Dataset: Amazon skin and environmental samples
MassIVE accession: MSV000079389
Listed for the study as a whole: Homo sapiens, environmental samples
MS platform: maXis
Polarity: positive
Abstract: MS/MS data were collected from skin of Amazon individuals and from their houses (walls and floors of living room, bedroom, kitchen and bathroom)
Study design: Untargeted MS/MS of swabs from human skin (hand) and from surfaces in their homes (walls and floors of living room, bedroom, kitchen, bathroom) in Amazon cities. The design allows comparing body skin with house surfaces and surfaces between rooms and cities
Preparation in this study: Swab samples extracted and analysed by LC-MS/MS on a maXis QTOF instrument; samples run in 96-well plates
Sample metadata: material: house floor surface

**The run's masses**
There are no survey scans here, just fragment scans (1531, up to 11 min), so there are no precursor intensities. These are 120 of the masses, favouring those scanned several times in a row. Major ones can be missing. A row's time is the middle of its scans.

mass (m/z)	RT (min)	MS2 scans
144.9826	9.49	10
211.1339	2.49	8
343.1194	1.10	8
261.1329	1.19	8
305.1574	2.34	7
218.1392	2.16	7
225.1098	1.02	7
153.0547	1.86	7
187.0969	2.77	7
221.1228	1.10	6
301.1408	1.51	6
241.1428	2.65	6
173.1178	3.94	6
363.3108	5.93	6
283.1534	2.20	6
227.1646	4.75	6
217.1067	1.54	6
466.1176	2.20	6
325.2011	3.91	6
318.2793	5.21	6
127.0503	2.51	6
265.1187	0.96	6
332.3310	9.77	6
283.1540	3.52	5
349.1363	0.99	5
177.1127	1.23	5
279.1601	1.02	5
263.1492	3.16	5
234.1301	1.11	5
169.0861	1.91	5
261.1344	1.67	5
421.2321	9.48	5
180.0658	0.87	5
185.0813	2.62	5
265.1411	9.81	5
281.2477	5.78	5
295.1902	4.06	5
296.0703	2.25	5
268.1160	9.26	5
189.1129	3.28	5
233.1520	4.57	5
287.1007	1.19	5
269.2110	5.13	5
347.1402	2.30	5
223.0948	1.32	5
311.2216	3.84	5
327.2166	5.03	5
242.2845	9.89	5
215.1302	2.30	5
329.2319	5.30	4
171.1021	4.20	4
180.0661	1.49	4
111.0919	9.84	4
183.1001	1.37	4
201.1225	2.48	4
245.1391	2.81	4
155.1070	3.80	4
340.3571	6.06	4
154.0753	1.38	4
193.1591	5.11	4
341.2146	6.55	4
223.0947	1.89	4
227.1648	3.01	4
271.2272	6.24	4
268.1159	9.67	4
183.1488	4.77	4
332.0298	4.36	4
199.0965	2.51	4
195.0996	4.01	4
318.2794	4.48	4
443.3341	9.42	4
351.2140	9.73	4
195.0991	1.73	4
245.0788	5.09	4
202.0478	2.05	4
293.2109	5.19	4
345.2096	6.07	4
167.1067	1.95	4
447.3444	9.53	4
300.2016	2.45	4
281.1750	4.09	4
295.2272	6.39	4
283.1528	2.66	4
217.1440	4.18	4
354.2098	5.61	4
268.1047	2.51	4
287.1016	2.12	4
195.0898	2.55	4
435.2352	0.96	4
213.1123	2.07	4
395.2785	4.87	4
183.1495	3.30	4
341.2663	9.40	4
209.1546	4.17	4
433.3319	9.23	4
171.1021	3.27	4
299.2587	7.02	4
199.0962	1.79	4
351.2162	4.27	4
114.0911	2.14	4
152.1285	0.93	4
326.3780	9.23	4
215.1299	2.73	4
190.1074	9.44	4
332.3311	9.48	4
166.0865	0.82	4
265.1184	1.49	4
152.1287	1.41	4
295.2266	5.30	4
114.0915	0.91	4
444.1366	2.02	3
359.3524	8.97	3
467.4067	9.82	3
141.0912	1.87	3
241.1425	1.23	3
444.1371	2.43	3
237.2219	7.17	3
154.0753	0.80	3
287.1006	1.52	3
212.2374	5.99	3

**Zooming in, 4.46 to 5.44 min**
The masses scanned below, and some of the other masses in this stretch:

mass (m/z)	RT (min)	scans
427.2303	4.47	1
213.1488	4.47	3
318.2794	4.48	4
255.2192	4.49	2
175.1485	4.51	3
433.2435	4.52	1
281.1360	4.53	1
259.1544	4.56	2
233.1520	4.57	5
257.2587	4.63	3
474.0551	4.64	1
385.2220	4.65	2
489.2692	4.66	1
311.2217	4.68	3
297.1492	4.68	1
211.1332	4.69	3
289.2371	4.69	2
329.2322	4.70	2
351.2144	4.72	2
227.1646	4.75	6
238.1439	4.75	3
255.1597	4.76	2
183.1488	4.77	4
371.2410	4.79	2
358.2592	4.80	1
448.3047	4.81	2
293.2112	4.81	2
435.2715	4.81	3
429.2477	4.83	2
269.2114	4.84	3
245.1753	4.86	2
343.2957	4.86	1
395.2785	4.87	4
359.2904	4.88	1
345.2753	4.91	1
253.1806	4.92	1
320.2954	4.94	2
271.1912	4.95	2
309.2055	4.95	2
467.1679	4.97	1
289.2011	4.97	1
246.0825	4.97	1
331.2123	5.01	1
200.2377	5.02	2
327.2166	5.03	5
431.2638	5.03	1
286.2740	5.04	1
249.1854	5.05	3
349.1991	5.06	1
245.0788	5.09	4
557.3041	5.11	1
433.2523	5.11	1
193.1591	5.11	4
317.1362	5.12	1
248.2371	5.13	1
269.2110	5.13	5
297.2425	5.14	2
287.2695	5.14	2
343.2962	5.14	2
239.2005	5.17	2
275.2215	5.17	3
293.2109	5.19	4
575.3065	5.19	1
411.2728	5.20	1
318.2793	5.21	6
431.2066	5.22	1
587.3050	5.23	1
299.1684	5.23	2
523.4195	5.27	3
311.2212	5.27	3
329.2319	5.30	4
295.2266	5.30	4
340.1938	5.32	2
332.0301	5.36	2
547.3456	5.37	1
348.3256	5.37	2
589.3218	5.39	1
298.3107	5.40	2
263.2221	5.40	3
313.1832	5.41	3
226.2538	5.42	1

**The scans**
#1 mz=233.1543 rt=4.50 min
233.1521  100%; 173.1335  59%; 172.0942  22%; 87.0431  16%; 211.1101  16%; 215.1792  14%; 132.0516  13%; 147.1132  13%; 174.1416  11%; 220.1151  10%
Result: Composition C15H21O2+; not identified further.

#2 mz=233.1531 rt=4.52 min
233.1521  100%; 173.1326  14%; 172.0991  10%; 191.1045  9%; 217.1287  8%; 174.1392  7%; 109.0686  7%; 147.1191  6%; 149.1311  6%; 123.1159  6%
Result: Ion formula probably C15H21O2+.

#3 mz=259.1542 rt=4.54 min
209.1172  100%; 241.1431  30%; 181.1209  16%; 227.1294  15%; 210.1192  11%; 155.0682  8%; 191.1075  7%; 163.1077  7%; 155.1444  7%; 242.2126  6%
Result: Formula candidates: C13H23O5+, score 0.81. The first would be C13H22O5 as [M+H]+. Assuming C13H23O5+: peaks explained: 241.1431 C13H21O4+, 209.1172 C12H17O3+, 191.1075 C12H15O2+. Mass differences fit H2O to 241.1431.

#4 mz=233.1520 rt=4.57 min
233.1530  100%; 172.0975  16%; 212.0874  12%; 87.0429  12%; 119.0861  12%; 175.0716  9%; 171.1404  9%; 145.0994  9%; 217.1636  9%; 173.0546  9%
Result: Ion formula probably C13H22NaO2+. Another ion of the same compound would help confirm this.

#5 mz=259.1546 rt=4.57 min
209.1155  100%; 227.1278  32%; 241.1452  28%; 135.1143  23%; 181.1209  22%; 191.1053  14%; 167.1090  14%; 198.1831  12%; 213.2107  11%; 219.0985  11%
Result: Mass differences fit CH4O to 227.1278.

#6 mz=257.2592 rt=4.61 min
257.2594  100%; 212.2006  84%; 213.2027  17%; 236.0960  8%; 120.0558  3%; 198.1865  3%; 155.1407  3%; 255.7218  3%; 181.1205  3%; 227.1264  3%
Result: Formula candidates: C15H33N2O+, score 0.13. Mass differences fit C2H7N to 212.2006.

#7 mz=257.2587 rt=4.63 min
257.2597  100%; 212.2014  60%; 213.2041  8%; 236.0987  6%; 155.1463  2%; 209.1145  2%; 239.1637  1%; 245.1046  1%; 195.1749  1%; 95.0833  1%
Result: Formula candidates: C15H33N2O+, score 0.17. Mass differences fit C2H7N to 212.2014.

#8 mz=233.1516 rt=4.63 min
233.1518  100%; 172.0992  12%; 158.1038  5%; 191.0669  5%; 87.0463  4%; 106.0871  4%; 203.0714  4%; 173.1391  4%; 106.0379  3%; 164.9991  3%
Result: By mass alone: 106.0871 C4H12NO2+.

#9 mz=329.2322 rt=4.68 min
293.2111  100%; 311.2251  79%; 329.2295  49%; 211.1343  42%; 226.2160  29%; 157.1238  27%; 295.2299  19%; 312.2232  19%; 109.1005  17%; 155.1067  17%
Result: Likely formula C18H32O5 ([M+H]+, ion C18H33O5+). Estimated probability 0.81.
Peak formulas, by exact mass:
  329.2295: C18H33O5+ precursor
  293.2111: C18H29O3+ (2 H2O lost)
  211.1343: C12H19O3+
  155.1067: C9H15O2+
  109.1005: C8H13+

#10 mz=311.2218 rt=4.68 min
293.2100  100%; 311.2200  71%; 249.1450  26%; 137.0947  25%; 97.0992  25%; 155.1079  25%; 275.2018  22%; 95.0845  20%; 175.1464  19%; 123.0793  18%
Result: Ion formula probably C18H31O4+. A better scan would help confirm this.

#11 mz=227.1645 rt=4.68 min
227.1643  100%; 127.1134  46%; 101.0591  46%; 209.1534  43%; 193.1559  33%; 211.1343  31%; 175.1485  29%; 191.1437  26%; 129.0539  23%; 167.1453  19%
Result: Composition C13H23O3+; not identified further.

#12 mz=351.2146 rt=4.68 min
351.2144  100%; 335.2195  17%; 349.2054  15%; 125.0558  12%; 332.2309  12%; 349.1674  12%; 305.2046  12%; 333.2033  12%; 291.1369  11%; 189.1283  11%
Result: Comes out with scan 9, and together they fit one molecule, C18H32O5, as [M+H]+ there and [M+Na]+ here. Going by this scan only: Ion formula probably C20H31O5+. A better scan would help confirm this.

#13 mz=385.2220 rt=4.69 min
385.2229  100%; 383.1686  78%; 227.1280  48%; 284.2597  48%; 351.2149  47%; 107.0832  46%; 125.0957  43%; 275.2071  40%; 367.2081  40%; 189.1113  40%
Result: Ion formula probably C20H33O7+. A better scan would help confirm this. Some main peaks are unassigned, so the spectrum may be mixed.

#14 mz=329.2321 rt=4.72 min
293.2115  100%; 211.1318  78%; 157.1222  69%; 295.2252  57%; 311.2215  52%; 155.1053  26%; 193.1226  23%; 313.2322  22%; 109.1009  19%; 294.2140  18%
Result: Likely formula C18H32O5 ([M+H]+, ion C18H33O5+). Estimated probability 0.80.
Peak formulas, by exact mass:
  311.2215: C18H31O4+ (H2O lost)
  293.2115: C18H29O3+ (2 H2O lost)
  211.1318: C12H19O3+
  157.1222: C9H17O2+
  109.1009: C8H13+

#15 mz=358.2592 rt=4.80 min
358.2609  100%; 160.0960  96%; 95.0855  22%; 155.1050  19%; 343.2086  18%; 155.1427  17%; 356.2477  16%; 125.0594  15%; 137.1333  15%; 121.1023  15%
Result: Ion formula probably C19H36NO5+.

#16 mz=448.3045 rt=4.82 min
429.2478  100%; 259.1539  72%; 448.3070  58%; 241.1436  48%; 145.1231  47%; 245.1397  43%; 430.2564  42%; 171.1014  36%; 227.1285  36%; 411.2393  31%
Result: By mass alone: 145.1231 C8H17O2+.

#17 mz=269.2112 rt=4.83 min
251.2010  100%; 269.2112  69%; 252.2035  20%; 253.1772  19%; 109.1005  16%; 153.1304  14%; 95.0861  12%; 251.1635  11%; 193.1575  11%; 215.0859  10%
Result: Composition C16H29O3+; not identified further. Estimated probability 0.96.
Chance of each structure for C16H28O3 [M+H]+:
  4-hydroxy-2-undecyl-2,3-dihydropyran-6-one, CCCCCCCCCCCC1CC(O)=CC(=O)O1: 5%
  Pseudopyronine A, CCCCCCC1=C(O)CC(CCCCC)OC1=O: 5%
  NP45, CC1(C)CCCC2(C)C1CCC(C)(O)C2CC(=O)O: 3%
  other: 87%
Peak formulas, by exact mass:
  269.2112: C16H29O3+ precursor
  251.2010: C16H27O2+ (H2O lost)
  193.1575: C13H21O+ (C3H8O2 lost)
  109.1005: C8H13+
  95.0861: C7H11+

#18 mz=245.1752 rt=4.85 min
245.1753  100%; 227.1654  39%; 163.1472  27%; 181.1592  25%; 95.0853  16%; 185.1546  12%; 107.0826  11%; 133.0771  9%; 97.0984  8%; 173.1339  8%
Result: Composition C13H25O4+; not identified further. Estimated probability 0.99.
Chance of each structure for C13H24O4 [M+H]+:
  Brassylic acid, O=C(O)CCCCCCCCCCCC(=O)O: 24%
  other: 76%
Peak formulas, by exact mass:
  245.1753: C13H25O4+ precursor
  227.1654: C13H23O3+ (H2O lost)
  185.1546: C11H21O2+ (C2H4O2 lost)
  181.1592: C12H21O+ (CH2O2 + H2O lost)
  163.1472: C12H19+
  95.0853: C7H11+

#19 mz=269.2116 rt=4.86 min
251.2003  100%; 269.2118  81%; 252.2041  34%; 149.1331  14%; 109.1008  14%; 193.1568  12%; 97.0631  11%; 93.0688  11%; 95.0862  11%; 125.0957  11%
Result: Composition C16H29O3+; not identified further. Estimated probability 0.95.
Peak formulas, by exact mass:
  269.2118: C16H29O3+ precursor
  251.2003: C16H27O2+ (H2O lost)
  149.1331: C11H17+
  125.0957: C8H13O+
  109.1008: C8H13+
  95.0862: C7H11+
  93.0688: C7H9+

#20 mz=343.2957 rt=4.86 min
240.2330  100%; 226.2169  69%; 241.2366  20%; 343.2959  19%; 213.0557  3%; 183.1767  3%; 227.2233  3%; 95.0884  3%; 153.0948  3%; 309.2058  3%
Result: Composition C19H39N2O3+; not identified further. Estimated probability 1.00.
Peak formulas, by exact mass:
  343.2959: C19H39N2O3+ precursor
  240.2330: C15H30NO+
  226.2169: C14H28NO+

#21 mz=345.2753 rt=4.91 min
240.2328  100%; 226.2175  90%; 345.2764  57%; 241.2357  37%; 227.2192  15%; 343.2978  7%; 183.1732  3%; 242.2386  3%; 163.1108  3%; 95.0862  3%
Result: Ion formula probably C18H37N2O4+. Estimated probability 0.52.
Peak formulas, by exact mass:
  345.2764: C18H37N2O4+ precursor
  240.2328: C15H30NO+
  226.2175: C14H28NO+

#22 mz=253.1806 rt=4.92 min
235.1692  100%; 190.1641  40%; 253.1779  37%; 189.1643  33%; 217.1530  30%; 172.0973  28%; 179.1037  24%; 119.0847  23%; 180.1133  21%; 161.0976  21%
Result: Composition C15H25O3+; not identified further. Some main peaks are unassigned, so the spectrum may be mixed.

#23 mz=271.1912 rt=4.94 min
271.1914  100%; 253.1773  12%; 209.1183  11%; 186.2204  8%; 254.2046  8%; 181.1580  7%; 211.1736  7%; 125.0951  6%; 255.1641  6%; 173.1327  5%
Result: Likely formula C15H26O4 ([M+H]+, ion C15H27O4+).

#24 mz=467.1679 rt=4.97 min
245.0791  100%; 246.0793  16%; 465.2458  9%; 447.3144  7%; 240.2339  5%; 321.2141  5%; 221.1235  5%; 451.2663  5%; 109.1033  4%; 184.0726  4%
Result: Ion formula probably C24H28NaO8+. Estimated probability 0.78.
Peak formulas, by exact mass:
  245.0791: C12H14NaO4+

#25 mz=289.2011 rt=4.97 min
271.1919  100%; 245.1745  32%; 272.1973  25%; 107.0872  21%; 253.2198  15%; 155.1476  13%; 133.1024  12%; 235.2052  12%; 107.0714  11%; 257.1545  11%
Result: Ion formula probably C15H29O5+. This spectrum alone may not be enough to confirm it. Estimated probability 0.59.
Peak formulas, by exact mass:
  271.1919: C15H27O4+ (H2O lost)
  245.1745: C13H25O4+ (C2H4O lost)

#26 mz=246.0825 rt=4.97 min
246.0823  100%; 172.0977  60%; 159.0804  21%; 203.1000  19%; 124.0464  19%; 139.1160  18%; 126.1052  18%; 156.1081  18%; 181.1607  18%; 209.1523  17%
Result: No annotation.

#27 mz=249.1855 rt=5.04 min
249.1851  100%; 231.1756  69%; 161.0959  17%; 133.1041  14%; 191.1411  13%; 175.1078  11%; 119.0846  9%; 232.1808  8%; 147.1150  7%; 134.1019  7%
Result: Composition C16H25O2+; not identified further. Estimated probability 0.99.
Peak formulas, by exact mass:
  249.1851: C16H25O2+ precursor
  231.1756: C16H23O+ (H2O lost)
  161.0959: C11H13O+ (C5H12O lost)
  119.0846: C9H11+

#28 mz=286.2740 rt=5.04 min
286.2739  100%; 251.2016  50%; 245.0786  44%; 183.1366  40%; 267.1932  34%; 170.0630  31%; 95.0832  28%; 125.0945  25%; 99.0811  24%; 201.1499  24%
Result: Ion formula probably C17H36NO2+. Some main peaks are unassigned, so the spectrum may be mixed.

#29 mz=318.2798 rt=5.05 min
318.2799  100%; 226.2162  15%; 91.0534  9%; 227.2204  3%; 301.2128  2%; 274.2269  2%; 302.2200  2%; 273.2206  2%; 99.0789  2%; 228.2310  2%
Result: Composition C21H36NO+; not identified further. Estimated probability 0.94.
Peak formulas, by exact mass:
  318.2799: C21H36NO+ precursor
  273.2206: C19H29O+ (C2H7N lost)
  228.2310: C14H30NO+ (C7H6 lost)
  226.2162: C14H28NO+ (C7H8 lost)
  91.0534: C7H7+

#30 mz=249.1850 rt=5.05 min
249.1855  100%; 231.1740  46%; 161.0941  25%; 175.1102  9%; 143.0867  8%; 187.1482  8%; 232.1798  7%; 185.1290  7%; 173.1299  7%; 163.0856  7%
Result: Composition C16H25O2+; not identified further.

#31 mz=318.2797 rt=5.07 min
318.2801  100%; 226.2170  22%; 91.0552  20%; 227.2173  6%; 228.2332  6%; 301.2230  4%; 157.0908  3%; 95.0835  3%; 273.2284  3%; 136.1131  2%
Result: Composition C21H36NO+; not identified further. Estimated probability 0.94.
Peak formulas, by exact mass:
  318.2801: C21H36NO+ precursor
  228.2332: C14H30NO+ (C7H6 lost)
  226.2170: C14H28NO+ (C7H8 lost)
  136.1131: C9H14N+
  91.0552: C7H7+

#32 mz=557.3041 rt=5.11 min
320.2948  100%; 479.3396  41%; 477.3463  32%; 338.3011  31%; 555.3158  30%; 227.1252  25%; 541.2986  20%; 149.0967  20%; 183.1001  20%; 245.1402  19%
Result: Mass differences fit SO3 to 477.3463. By mass alone: 149.0967 C10H13O+.

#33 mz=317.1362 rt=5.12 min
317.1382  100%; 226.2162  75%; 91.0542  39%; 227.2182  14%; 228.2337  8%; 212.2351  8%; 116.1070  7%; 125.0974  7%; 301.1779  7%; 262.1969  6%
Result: By mass alone: 91.0542 C7H7+.

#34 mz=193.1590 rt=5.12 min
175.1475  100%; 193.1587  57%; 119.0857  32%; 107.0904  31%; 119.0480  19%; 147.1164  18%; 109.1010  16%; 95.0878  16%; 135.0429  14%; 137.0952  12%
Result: Composition C13H21O+; not identified further. Estimated probability 1.00.
Chance of each structure for C13H20O [M+H]+:
  Cycloionone, CC1=CC=C2C(C)(C)CCCC2(C)O1: 23%
  Isospirene, CC1=CCC(C)C(C)C12C=CC(C)O2: 18%
  5,5,8a-trimethyl-3,6,7,8-tetrahydro-2H-naphthalen-1-one, CC1(C)CCCC2(C)C(=O)CCC=C12: 6%
  4-(2,6,6-trimethylcyclohexa-1,3-dien-1-yl)but-3-en-2-ol, CC1=C(C=CC(C)O)C(C)(C)CC=C1: 3%
  other: 50%
Peak formulas, by exact mass:
  193.1587: C13H21O+ precursor
  175.1475: C13H19+ (H2O lost)
  147.1164: C11H15+ (C2H6O lost)
  137.0952: C9H13O+ (C4H8 lost)
  119.0857: C9H11+ (C4H10O lost)
  109.1010: C8H13+ (C5H8O lost)

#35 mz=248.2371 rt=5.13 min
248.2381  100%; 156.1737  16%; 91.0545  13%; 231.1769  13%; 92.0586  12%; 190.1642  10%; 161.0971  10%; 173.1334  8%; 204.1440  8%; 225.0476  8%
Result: Ion formula probably C17H30N+.

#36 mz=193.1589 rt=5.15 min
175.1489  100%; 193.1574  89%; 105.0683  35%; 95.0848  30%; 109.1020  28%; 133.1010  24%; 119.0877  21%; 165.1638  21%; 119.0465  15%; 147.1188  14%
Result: Composition C13H21O+; not identified further. Estimated probability 1.00.
Peak formulas, by exact mass:
  193.1574: C13H21O+ precursor
  175.1489: C13H19+ (H2O lost)
  165.1638: C12H21+ (CO lost)
  133.1010: C10H13+ (C3H8O lost)
  109.1020: C8H13+ (C5H8O lost)
  95.0848: C7H11+ (C6H10O lost)

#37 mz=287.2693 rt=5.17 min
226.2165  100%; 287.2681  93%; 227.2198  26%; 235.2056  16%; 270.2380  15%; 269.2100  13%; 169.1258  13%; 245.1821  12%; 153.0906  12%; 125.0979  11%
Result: Ion formula probably C16H35N2O2+.

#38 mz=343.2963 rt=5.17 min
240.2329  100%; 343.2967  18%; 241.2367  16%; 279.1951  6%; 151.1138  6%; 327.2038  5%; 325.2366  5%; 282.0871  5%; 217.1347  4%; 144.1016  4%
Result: Composition C19H39N2O3+; not identified further. Estimated probability 0.97. Likely class: Carboxylic acids and derivatives.
Peak formulas, by exact mass:
  343.2967: C19H39N2O3+ precursor
  240.2329: C15H30NO+
  144.1016: C7H14NO2+

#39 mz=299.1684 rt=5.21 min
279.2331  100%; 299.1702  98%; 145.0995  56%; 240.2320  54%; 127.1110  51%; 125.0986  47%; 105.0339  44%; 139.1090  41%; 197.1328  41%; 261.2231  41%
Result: Not annotated.

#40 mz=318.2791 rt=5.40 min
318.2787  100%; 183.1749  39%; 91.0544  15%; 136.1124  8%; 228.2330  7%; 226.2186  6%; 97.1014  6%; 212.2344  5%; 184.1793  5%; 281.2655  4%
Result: Composition C21H36NO+; not identified further. Estimated probability 0.94.
Peak formulas, by exact mass:
  318.2787: C21H36NO+ precursor
  228.2330: C14H30NO+ (C7H6 lost)
  183.1749: C12H23O+
  136.1124: C9H14N+
  97.1014: C7H13+
  91.0544: C7H7+

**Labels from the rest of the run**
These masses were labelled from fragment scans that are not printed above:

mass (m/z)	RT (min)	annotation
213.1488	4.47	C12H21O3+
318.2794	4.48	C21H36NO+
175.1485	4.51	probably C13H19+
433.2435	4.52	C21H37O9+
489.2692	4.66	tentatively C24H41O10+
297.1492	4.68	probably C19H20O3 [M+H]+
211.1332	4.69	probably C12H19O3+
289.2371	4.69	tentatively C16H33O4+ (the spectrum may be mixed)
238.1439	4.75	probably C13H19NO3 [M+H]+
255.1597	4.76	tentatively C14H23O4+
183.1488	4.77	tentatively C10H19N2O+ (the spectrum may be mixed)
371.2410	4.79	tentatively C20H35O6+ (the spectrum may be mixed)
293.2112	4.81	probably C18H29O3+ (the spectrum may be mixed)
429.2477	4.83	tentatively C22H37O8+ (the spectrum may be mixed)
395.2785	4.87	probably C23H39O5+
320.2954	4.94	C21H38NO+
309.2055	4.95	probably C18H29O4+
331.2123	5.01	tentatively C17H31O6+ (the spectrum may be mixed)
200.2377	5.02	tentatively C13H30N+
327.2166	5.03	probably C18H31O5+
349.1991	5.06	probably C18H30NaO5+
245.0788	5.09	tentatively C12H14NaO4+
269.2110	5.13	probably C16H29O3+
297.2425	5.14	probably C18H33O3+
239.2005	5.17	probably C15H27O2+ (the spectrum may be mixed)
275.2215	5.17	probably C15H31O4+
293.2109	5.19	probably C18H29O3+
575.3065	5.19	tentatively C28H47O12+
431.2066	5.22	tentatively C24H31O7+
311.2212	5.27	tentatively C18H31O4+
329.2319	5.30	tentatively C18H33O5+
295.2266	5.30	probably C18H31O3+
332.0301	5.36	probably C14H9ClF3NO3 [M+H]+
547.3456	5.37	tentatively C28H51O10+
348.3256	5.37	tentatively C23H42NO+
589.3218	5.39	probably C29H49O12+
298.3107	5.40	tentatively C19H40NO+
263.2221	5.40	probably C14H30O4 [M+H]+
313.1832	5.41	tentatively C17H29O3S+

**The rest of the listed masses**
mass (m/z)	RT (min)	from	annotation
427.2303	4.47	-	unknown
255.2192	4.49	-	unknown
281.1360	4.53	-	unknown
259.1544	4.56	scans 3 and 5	unknown
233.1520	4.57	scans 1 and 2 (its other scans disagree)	probably C15H21O2+
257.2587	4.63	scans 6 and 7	unknown
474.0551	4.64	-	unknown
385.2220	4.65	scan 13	tentatively C20H33O7+ (the spectrum may be mixed)
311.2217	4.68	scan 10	tentatively C18H31O4+
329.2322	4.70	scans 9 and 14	probably C18H32O5 [M+H]+
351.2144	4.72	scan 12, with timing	tentatively C20H31O5+, though it may just be [M+Na]+ of the molecule that gives 329.2322 (C18H32O5)
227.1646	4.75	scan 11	probably C13H23O3+
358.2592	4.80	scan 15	tentatively C19H36NO5+
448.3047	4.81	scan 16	unknown
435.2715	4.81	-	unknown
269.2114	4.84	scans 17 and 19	C16H29O3+
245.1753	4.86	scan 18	C13H25O4+
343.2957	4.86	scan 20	C19H39N2O3+
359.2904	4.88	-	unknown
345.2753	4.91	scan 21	tentatively C18H37N2O4+
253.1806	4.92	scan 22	probably C15H25O3+ (the spectrum may be mixed)
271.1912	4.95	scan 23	probably C15H26O4 [M+H]+
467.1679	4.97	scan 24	tentatively C24H28NaO8+
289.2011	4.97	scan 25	tentatively C15H29O5+
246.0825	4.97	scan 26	unknown
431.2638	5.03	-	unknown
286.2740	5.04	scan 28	tentatively C17H36NO2+ (the spectrum may be mixed)
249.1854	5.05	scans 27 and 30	C16H25O2+
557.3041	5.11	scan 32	unknown
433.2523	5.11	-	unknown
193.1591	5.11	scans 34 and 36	C13H21O+
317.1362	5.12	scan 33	unknown
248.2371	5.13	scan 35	tentatively C17H30N+
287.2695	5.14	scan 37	tentatively C16H35N2O2+
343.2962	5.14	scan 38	C19H39N2O3+
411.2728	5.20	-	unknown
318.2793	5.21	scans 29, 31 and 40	C21H36NO+
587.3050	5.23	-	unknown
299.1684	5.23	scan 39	unknown
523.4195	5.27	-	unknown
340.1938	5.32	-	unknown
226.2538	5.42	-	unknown